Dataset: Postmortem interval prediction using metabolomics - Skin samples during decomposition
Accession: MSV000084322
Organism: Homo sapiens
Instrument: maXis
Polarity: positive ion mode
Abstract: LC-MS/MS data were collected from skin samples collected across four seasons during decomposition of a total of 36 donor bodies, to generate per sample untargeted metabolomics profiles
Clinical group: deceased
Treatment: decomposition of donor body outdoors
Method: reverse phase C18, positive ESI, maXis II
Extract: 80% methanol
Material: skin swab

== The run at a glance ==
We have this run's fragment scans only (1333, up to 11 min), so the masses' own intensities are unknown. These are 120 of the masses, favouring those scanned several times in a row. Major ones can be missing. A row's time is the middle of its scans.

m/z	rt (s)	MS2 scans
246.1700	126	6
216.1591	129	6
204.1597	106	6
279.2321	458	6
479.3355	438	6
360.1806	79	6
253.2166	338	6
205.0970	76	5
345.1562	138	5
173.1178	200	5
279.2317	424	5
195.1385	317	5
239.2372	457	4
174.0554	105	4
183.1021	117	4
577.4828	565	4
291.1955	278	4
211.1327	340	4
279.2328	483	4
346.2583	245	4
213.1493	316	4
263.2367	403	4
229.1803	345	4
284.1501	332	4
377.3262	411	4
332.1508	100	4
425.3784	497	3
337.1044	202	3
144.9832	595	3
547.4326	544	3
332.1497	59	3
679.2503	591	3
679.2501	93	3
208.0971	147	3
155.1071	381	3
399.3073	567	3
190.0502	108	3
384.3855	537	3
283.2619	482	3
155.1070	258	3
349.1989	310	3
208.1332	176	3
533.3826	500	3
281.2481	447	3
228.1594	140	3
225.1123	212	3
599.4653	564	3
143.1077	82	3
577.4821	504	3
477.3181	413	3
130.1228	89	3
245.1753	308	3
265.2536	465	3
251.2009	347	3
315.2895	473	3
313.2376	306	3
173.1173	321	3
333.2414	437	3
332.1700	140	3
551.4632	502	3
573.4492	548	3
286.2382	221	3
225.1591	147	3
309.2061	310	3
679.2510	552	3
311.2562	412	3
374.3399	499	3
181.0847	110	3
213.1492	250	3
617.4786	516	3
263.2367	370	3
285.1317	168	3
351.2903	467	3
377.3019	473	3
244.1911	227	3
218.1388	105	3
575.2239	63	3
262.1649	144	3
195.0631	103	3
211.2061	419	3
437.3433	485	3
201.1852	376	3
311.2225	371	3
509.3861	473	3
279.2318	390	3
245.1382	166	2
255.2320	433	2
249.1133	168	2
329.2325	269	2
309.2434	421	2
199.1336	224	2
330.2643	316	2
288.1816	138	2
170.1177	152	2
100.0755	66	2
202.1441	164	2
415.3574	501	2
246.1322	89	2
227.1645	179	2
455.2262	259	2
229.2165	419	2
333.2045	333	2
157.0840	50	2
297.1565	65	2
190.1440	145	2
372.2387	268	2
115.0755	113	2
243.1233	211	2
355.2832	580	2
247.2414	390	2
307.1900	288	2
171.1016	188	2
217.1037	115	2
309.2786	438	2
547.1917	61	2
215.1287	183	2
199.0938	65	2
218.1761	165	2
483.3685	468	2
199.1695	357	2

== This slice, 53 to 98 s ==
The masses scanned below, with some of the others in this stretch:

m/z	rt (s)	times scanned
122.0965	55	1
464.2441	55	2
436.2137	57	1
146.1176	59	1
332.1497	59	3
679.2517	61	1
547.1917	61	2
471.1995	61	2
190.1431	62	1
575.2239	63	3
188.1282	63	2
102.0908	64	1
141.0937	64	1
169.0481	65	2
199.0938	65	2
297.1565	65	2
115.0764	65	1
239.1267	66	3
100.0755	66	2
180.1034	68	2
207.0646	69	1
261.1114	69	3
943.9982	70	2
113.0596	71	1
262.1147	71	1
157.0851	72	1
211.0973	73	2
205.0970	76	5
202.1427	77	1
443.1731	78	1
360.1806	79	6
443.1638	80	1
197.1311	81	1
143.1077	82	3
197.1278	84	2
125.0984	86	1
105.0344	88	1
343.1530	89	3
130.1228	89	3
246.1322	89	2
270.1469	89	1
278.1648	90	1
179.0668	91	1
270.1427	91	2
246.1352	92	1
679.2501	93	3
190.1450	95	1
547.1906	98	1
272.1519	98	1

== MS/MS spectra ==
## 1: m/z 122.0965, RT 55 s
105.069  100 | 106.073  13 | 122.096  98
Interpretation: Ion formula C8H12N+; adduct and structure open. Estimated probability 1.00. Class: Benzene and substituted derivatives.
Peak assignments: 105.069: C8H9+ (NH3 lost); 122.096: C8H12N+ (precursor)

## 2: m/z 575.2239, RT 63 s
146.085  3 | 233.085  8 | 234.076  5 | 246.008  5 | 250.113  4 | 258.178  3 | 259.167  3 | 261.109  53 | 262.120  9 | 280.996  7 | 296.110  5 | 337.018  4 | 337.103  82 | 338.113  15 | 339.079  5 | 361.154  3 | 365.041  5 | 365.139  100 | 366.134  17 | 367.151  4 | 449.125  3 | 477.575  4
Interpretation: Likely formula C31H36O9 ([M+Na]+, ion C31H36NaO9+). Estimated probability 0.76.
Peak assignments: 261.109: C13H18NaO4+; 337.103: C18H18NaO5+

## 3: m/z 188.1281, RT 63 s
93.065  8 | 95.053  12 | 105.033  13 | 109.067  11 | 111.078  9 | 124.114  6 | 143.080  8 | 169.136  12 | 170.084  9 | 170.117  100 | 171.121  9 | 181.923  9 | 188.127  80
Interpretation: Likely formula C9H17NO3 ([M+H]+, ion C9H18NO3+). Estimated probability 0.75.
Candidates for C9H17NO3 [M+H]+, with the chance of each: 0.17 Hyacinthacine A4, CC1CCC2C(O)C(O)C(CO)N12; 0.03 8-methyl-2,3,5,6,7,8a-hexahydro-1H-indolizine-1,2,8-triol, CC1(O)CCCN2CC(O)C(O)C21; 0.80 not listed
Peak assignments: 109.067: C7H9O+; 170.117: C9H16NO2+ (H2O lost); 188.127: C9H18NO3+ (precursor)

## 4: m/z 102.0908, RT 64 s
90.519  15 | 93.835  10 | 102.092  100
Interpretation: Tentative composition C5H12NO+. Possibly formed in the source.

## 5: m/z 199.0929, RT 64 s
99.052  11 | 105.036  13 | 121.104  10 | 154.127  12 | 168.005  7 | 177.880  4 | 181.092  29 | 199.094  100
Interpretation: Tentative composition C8H16NaO4+. Another ion of the same compound would help confirm this.

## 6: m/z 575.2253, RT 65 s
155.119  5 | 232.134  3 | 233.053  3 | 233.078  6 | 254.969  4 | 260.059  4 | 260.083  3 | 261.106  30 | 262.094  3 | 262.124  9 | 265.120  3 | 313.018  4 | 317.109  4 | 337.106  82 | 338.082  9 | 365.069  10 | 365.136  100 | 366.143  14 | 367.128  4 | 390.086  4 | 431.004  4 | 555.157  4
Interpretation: Likely formula C31H36O9 ([M+Na]+, ion C31H36NaO9+). Estimated probability 0.75.
Peak assignments: 233.078: C11H14NaO4+; 365.069: C20H13O7+; 367.128: C23H20NaO3+

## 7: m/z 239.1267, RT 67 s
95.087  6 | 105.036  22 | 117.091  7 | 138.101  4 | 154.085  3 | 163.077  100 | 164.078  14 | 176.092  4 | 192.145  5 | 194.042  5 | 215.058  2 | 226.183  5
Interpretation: Likely formula C13H18O4 ([M+H]+, ion C13H19O4+). This scan alone may not settle the call. Estimated probability 0.93.
Candidates for C13H18O4 [M+H]+, with the chance of each: 0.17 1-(2-hydroxypropoxy)propan-2-yl benzoate, CC(O)COCC(C)OC(=O)c1ccccc1; 0.08 1-(1-hydroxypropan-2-yloxy)propan-2-yl benzoate, CC(CO)OCC(C)OC(=O)c1ccccc1; 0.08 2-(2-hydroxypropoxy)propyl benzoate, CC(O)COC(C)COC(=O)c1ccccc1; 0.05 3-(3-hydroxypropoxy)propyl benzoate, O=C(OCCCOCCCO)c1ccccc1; 0.04 2-(1-hydroxypropan-2-yloxy)propyl benzoate, CC(CO)OC(C)COC(=O)c1ccccc1; 0.58 not listed
Peak assignments: 95.087: C7H11+; 117.091: C6H13O2+; 163.077: C10H11O2+ (C3H8O2 lost)

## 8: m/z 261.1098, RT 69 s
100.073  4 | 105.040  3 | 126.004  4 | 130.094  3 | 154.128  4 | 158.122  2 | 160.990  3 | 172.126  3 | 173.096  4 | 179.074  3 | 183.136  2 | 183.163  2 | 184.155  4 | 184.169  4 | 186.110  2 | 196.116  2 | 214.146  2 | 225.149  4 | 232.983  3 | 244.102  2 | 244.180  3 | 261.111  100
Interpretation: Tentative composition C13H18NaO4+. Another ion of the same compound would help confirm this.

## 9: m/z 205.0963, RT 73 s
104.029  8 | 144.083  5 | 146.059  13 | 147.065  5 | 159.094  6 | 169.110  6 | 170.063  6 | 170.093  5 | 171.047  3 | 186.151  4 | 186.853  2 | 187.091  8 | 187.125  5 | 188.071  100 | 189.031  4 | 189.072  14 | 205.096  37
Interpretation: [M+H]+ of C11H12N2O2, probably Tryptophan, NC(Cc1c[nH]c2ccccc12)C(=O)O. Estimated probability 0.72. Class: Indoles and derivatives. This scan alone may not settle the call.
Candidates for C11H12N2O2 [M+H]+, with the chance of each: 0.72 Tryptophan, NC(Cc1c[nH]c2ccccc12)C(=O)O; 0.28 not listed
Peak assignments: 146.059: C9H8NO+ (C2H5NO lost); 188.071: C11H10NO2+ (NH3 lost); 205.096: C11H13N2O2+ (precursor)

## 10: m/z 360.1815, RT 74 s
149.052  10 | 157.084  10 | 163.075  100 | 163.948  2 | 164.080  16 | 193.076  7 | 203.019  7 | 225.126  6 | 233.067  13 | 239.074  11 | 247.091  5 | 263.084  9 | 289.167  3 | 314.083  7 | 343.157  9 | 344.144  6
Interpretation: [M+NH4]+ of C20H22O5; a weak lead is Di(propylene glycol) dibenzoate, CC(COCC(C)OC(=O)c1ccccc1)OC(=O)c1ccccc1 or something close to it. This scan alone may not settle the call. Estimated probability 0.60.
Candidates for C20H22O5 [M+NH4]+, with the chance of each: 0.26 Di(propylene glycol) dibenzoate, CC(COCC(C)OC(=O)c1ccccc1)OC(=O)c1ccccc1; 0.09 2-(2-benzoyloxypropoxy)propyl benzoate, CC(COC(=O)c1ccccc1)OCC(C)OC(=O)c1ccccc1; 0.08 2-(1-benzoyloxypropan-2-yloxy)propyl benzoate, CC(COC(=O)c1ccccc1)OC(C)COC(=O)c1ccccc1; 0.06 3-(3-benzoyloxypropoxy)propyl benzoate, O=C(OCCCOCCCOC(=O)c1ccccc1)c1ccccc1; 0.51 not listed
Peak assignments: 163.075: C10H11O2+; 225.126: C16H17O+; 343.157: C20H23O5+ (NH3 lost)

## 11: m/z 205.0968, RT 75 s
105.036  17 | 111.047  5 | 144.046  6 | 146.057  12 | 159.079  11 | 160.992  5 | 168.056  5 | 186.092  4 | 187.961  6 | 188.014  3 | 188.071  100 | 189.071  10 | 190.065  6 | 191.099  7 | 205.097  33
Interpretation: Likely formula C11H12N2O2 ([M+H]+, ion C11H13N2O2+). This scan alone may not settle the call. Estimated probability 0.82.
Peak assignments: 144.046: C9H6NO+ (C2H7NO lost); 188.071: C11H10NO2+ (NH3 lost); 205.097: C11H13N2O2+ (precursor)

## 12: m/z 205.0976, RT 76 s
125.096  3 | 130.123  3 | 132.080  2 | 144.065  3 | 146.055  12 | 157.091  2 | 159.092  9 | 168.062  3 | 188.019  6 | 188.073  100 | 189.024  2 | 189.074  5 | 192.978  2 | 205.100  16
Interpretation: Likely formula C11H12N2O2 ([M+H]+, ion C11H13N2O2+). This scan alone may not settle the call. Estimated probability 0.92.
Candidates for C11H12N2O2 [M+H]+, with the chance of each: 0.12 2-(1H-indol-3-ylmethylamino)acetic acid, O=C(O)CNCc1c[nH]c2ccccc12; 0.12 Tryptophan, NC(Cc1c[nH]c2ccccc12)C(=O)O; 0.07 Isotryptophan, NC(Cc1cc2ccccc2[nH]1)C(=O)O; 0.69 not listed
Peak assignments: 159.092: C10H11N2+ (CH2O2 lost); 188.073: C11H10NO2+ (NH3 lost)

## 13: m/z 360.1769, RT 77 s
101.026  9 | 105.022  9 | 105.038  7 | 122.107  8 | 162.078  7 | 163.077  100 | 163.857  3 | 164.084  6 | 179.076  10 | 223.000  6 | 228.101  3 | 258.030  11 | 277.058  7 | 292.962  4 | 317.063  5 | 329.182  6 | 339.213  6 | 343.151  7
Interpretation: Ion formula C20H26NO5+; adduct and structure open. This scan alone may not settle the call. Some main peaks are unassigned, so the spectrum may be mixed.

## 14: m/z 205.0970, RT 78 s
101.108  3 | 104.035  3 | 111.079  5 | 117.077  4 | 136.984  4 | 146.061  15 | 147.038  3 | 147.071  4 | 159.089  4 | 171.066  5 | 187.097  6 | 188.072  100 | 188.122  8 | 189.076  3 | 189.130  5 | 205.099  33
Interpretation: [M+H]+ of C11H12N2O2, probably Tryptophan, NC(Cc1c[nH]c2ccccc12)C(=O)O. Estimated probability 0.72. Class: Indoles and derivatives.
Candidates for C11H12N2O2 [M+H]+, with the chance of each: 0.72 Tryptophan, NC(Cc1c[nH]c2ccccc12)C(=O)O; 0.05 2-(1H-indol-3-ylmethylamino)acetic acid, O=C(O)CNCc1c[nH]c2ccccc12; 0.23 not listed
Peak assignments: 111.079: C7H11O+ (C4H2N2O lost); 146.061: C9H8NO+ (C2H5NO lost); 188.072: C11H10NO2+ (NH3 lost); 205.099: C11H13N2O2+ (precursor)

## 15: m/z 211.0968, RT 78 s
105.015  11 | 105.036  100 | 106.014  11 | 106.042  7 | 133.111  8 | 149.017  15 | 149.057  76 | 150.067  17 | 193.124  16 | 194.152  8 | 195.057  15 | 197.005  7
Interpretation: Ion formula C11H15O4+; adduct and structure open. This scan alone may not settle the call. Some main peaks are unassigned, so the spectrum may be mixed.

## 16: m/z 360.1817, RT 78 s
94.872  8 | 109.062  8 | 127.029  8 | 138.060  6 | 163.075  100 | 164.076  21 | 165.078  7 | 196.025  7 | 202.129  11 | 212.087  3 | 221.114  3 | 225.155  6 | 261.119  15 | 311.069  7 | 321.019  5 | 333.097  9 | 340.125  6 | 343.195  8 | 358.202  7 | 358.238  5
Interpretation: [M+NH4]+ of C20H22O5; probably Di(propylene glycol) dibenzoate, CC(COCC(C)OC(=O)c1ccccc1)OC(=O)c1ccccc1 or a near isomer. Estimated probability 0.78. Class: Benzene and substituted derivatives. This scan alone may not settle the call.
Candidates for C20H22O5 [M+NH4]+, with the chance of each: 0.46 Di(propylene glycol) dibenzoate, CC(COCC(C)OC(=O)c1ccccc1)OC(=O)c1ccccc1; 0.19 2-(2-benzoyloxypropoxy)propyl benzoate, CC(COC(=O)c1ccccc1)OCC(C)OC(=O)c1ccccc1; 0.09 2-(1-benzoyloxypropan-2-yloxy)propyl benzoate, CC(COC(=O)c1ccccc1)OC(C)COC(=O)c1ccccc1; 0.08 3-(3-benzoyloxypropoxy)propyl benzoate, O=C(OCCCOCCCOC(=O)c1ccccc1)c1ccccc1; 0.18 not listed
Peak assignments: 163.075: C10H11O2+; 196.025: C8H6NO5+

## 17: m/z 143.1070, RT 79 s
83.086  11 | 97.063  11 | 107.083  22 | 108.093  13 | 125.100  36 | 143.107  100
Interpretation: Ion formula C8H15O2+; adduct and structure open. This scan alone may not settle the call.

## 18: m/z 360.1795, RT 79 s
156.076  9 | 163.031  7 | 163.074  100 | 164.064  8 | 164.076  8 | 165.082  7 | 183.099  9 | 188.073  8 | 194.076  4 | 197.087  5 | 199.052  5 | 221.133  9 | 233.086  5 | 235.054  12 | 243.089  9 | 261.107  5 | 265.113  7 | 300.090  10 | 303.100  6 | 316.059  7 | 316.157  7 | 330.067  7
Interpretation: Tentative composition C20H26NO5+. Estimated probability 0.51.
Peak assignments: 163.074: C10H11O2+; 221.133: C17H17+; 316.157: C18H22NO4+ (C2H4O lost)

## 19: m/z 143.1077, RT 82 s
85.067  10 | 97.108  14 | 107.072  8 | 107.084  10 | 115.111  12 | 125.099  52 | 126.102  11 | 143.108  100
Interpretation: Ion formula C8H15O2+; adduct and structure open. This scan alone may not settle the call.

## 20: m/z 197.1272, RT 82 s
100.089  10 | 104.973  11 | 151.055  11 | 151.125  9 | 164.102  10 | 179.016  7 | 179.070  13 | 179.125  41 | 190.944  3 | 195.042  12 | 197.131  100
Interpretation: Ion formula C10H17N2O2+; adduct and structure open. This scan alone may not settle the call.

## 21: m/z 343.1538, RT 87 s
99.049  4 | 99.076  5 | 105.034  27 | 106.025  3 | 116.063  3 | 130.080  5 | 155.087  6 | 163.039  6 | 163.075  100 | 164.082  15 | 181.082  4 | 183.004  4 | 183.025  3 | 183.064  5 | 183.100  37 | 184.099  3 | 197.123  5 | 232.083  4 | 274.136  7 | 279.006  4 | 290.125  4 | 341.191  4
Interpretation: [M+H]+ of C20H22O5; best candidate, uncertain: Di(propylene glycol) dibenzoate, CC(COCC(C)OC(=O)c1ccccc1)OC(=O)c1ccccc1. Estimated probability 0.55. Class: Benzene and substituted derivatives.
Candidates for C20H22O5 [M+H]+, with the chance of each: 0.55 Di(propylene glycol) dibenzoate, CC(COCC(C)OC(=O)c1ccccc1)OC(=O)c1ccccc1; 0.20 2-(2-benzoyloxypropoxy)propyl benzoate, CC(COC(=O)c1ccccc1)OCC(C)OC(=O)c1ccccc1; 0.06 3-(3-benzoyloxypropoxy)propyl benzoate, O=C(OCCCOCCCOC(=O)c1ccccc1)c1ccccc1; 0.06 2-(1-benzoyloxypropan-2-yloxy)propyl benzoate, CC(COC(=O)c1ccccc1)OC(C)COC(=O)c1ccccc1; 0.13 not listed
Peak assignments: 105.034: C7H5O+; 155.087: C12H11+; 163.039: C9H7O3+; 163.075: C10H11O2+; 183.064: C9H11O4+; 183.100: C10H15O3+

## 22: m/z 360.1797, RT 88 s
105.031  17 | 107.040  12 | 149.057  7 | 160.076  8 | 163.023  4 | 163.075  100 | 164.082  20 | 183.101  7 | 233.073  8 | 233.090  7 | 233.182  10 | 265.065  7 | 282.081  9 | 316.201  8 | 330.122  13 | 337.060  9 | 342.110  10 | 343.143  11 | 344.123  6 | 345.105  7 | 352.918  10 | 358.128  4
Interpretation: Tentative composition C20H26NO5+. Estimated probability 0.75.
Peak assignments: 160.076: C10H10NO+; 163.075: C10H11O2+; 183.101: C10H15O3+

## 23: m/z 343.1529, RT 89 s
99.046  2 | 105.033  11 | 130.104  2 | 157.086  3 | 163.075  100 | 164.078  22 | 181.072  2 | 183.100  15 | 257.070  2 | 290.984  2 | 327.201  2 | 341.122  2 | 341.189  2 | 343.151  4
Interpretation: [M+H]+ of C20H22O5; best candidate, uncertain: Di(propylene glycol) dibenzoate, CC(COCC(C)OC(=O)c1ccccc1)OC(=O)c1ccccc1. Estimated probability 0.54. Class: Benzene and substituted derivatives. This scan alone may not settle the call.
Candidates for C20H22O5 [M+H]+, with the chance of each: 0.54 Di(propylene glycol) dibenzoate, CC(COCC(C)OC(=O)c1ccccc1)OC(=O)c1ccccc1; 0.18 2-(2-benzoyloxypropoxy)propyl benzoate, CC(COC(=O)c1ccccc1)OCC(C)OC(=O)c1ccccc1; 0.06 3-(3-benzoyloxypropoxy)propyl benzoate, O=C(OCCCOCCCOC(=O)c1ccccc1)c1ccccc1; 0.06 2-(1-benzoyloxypropan-2-yloxy)propyl benzoate, CC(COC(=O)c1ccccc1)OC(C)COC(=O)c1ccccc1; 0.16 not listed
Peak assignments: 105.033: C7H5O+; 163.075: C10H11O2+; 183.100: C10H15O3+; 343.151: C20H23O5+ (precursor)

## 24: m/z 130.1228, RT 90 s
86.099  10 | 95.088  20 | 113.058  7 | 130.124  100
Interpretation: Ion formula C7H16NO+; adduct and structure open. This scan alone may not settle the call.

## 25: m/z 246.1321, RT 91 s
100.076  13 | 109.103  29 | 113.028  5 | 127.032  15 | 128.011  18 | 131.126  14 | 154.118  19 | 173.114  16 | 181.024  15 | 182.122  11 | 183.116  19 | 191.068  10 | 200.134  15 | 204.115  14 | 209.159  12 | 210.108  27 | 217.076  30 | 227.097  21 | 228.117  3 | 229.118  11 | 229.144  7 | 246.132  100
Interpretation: Tentative composition C11H20NO5+. This scan alone may not settle the call. Some main peaks are unassigned, so the spectrum may be mixed.

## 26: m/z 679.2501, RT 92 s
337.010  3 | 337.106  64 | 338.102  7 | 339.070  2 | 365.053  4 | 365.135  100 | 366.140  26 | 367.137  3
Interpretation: Tentative composition C35H35N8O5S+. This scan alone may not settle the call. Estimated probability 0.54.
Candidates for C35H34N8O5S [M+H]+, with the chance of each: 0.14 [C-]#[N+]C(=Cc1cc2c(s1)-c1ccc(N(C)CCOC(=O)NCc3ccc(COc4nc(N)nc5nc[nH]c45)cc3)cc1C2(C)C)C(=O)OC; 0.07 COC(=O)C(C#N)=Cc1cc2c(s1)-c1ccc(N(C)CCOC(=O)NCc3ccc(COc4nc(N)nc5nc[nH]c45)cc3)cc1C2(C)C; 0.79 not listed

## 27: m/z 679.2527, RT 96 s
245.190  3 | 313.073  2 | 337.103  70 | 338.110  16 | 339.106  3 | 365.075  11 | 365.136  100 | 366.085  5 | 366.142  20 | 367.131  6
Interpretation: Candidate ion formulas, none certain: C33H43O15+, score 0.14. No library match.

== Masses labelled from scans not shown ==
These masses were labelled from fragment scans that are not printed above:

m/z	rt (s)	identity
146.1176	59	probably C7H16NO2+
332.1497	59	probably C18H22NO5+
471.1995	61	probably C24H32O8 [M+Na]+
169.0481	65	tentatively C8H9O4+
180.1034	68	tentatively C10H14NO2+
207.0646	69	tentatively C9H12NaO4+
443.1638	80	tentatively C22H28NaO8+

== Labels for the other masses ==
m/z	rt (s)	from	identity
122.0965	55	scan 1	C8H12N+
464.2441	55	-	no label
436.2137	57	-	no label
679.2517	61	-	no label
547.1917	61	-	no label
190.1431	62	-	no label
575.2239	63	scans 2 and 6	probably C31H36O9 [M+Na]+
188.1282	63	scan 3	probably C9H17NO3 [M+H]+
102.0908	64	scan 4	tentatively C5H12NO+
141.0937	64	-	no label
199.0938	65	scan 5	tentatively C8H16NaO4+
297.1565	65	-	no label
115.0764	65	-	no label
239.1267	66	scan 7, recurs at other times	probably C13H18O4 [M+H]+ (perhaps background, or a peak's tail)
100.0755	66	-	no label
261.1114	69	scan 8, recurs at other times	tentatively C13H18NaO4+ (perhaps background, or a peak's tail)
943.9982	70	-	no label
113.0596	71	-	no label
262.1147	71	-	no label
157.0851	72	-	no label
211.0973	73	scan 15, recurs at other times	probably C11H15O4+ (the spectrum may be mixed) (perhaps background, or a peak's tail)
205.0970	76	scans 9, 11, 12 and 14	likely Tryptophan, C11H12N2O2 [M+H]+
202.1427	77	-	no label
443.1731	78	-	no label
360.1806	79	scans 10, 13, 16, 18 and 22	likely Di(propylene glycol) dibenzoate or an isomer, C20H22O5 [M+NH4]+, usually a lab contaminant
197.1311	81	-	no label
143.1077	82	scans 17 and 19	probably C8H15O2+
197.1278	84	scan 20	probably C10H17N2O2+
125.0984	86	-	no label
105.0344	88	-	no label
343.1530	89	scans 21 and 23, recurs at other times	tentatively Di(propylene glycol) dibenzoate, C20H22O5 [M+H]+, usually a lab contaminant (perhaps background, or a peak's tail)
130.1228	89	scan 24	probably C7H16NO+
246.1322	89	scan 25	tentatively C11H20NO5+ (the spectrum may be mixed)
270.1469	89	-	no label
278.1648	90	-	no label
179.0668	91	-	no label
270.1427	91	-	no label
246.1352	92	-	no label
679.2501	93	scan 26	tentatively C35H35N8O5S+
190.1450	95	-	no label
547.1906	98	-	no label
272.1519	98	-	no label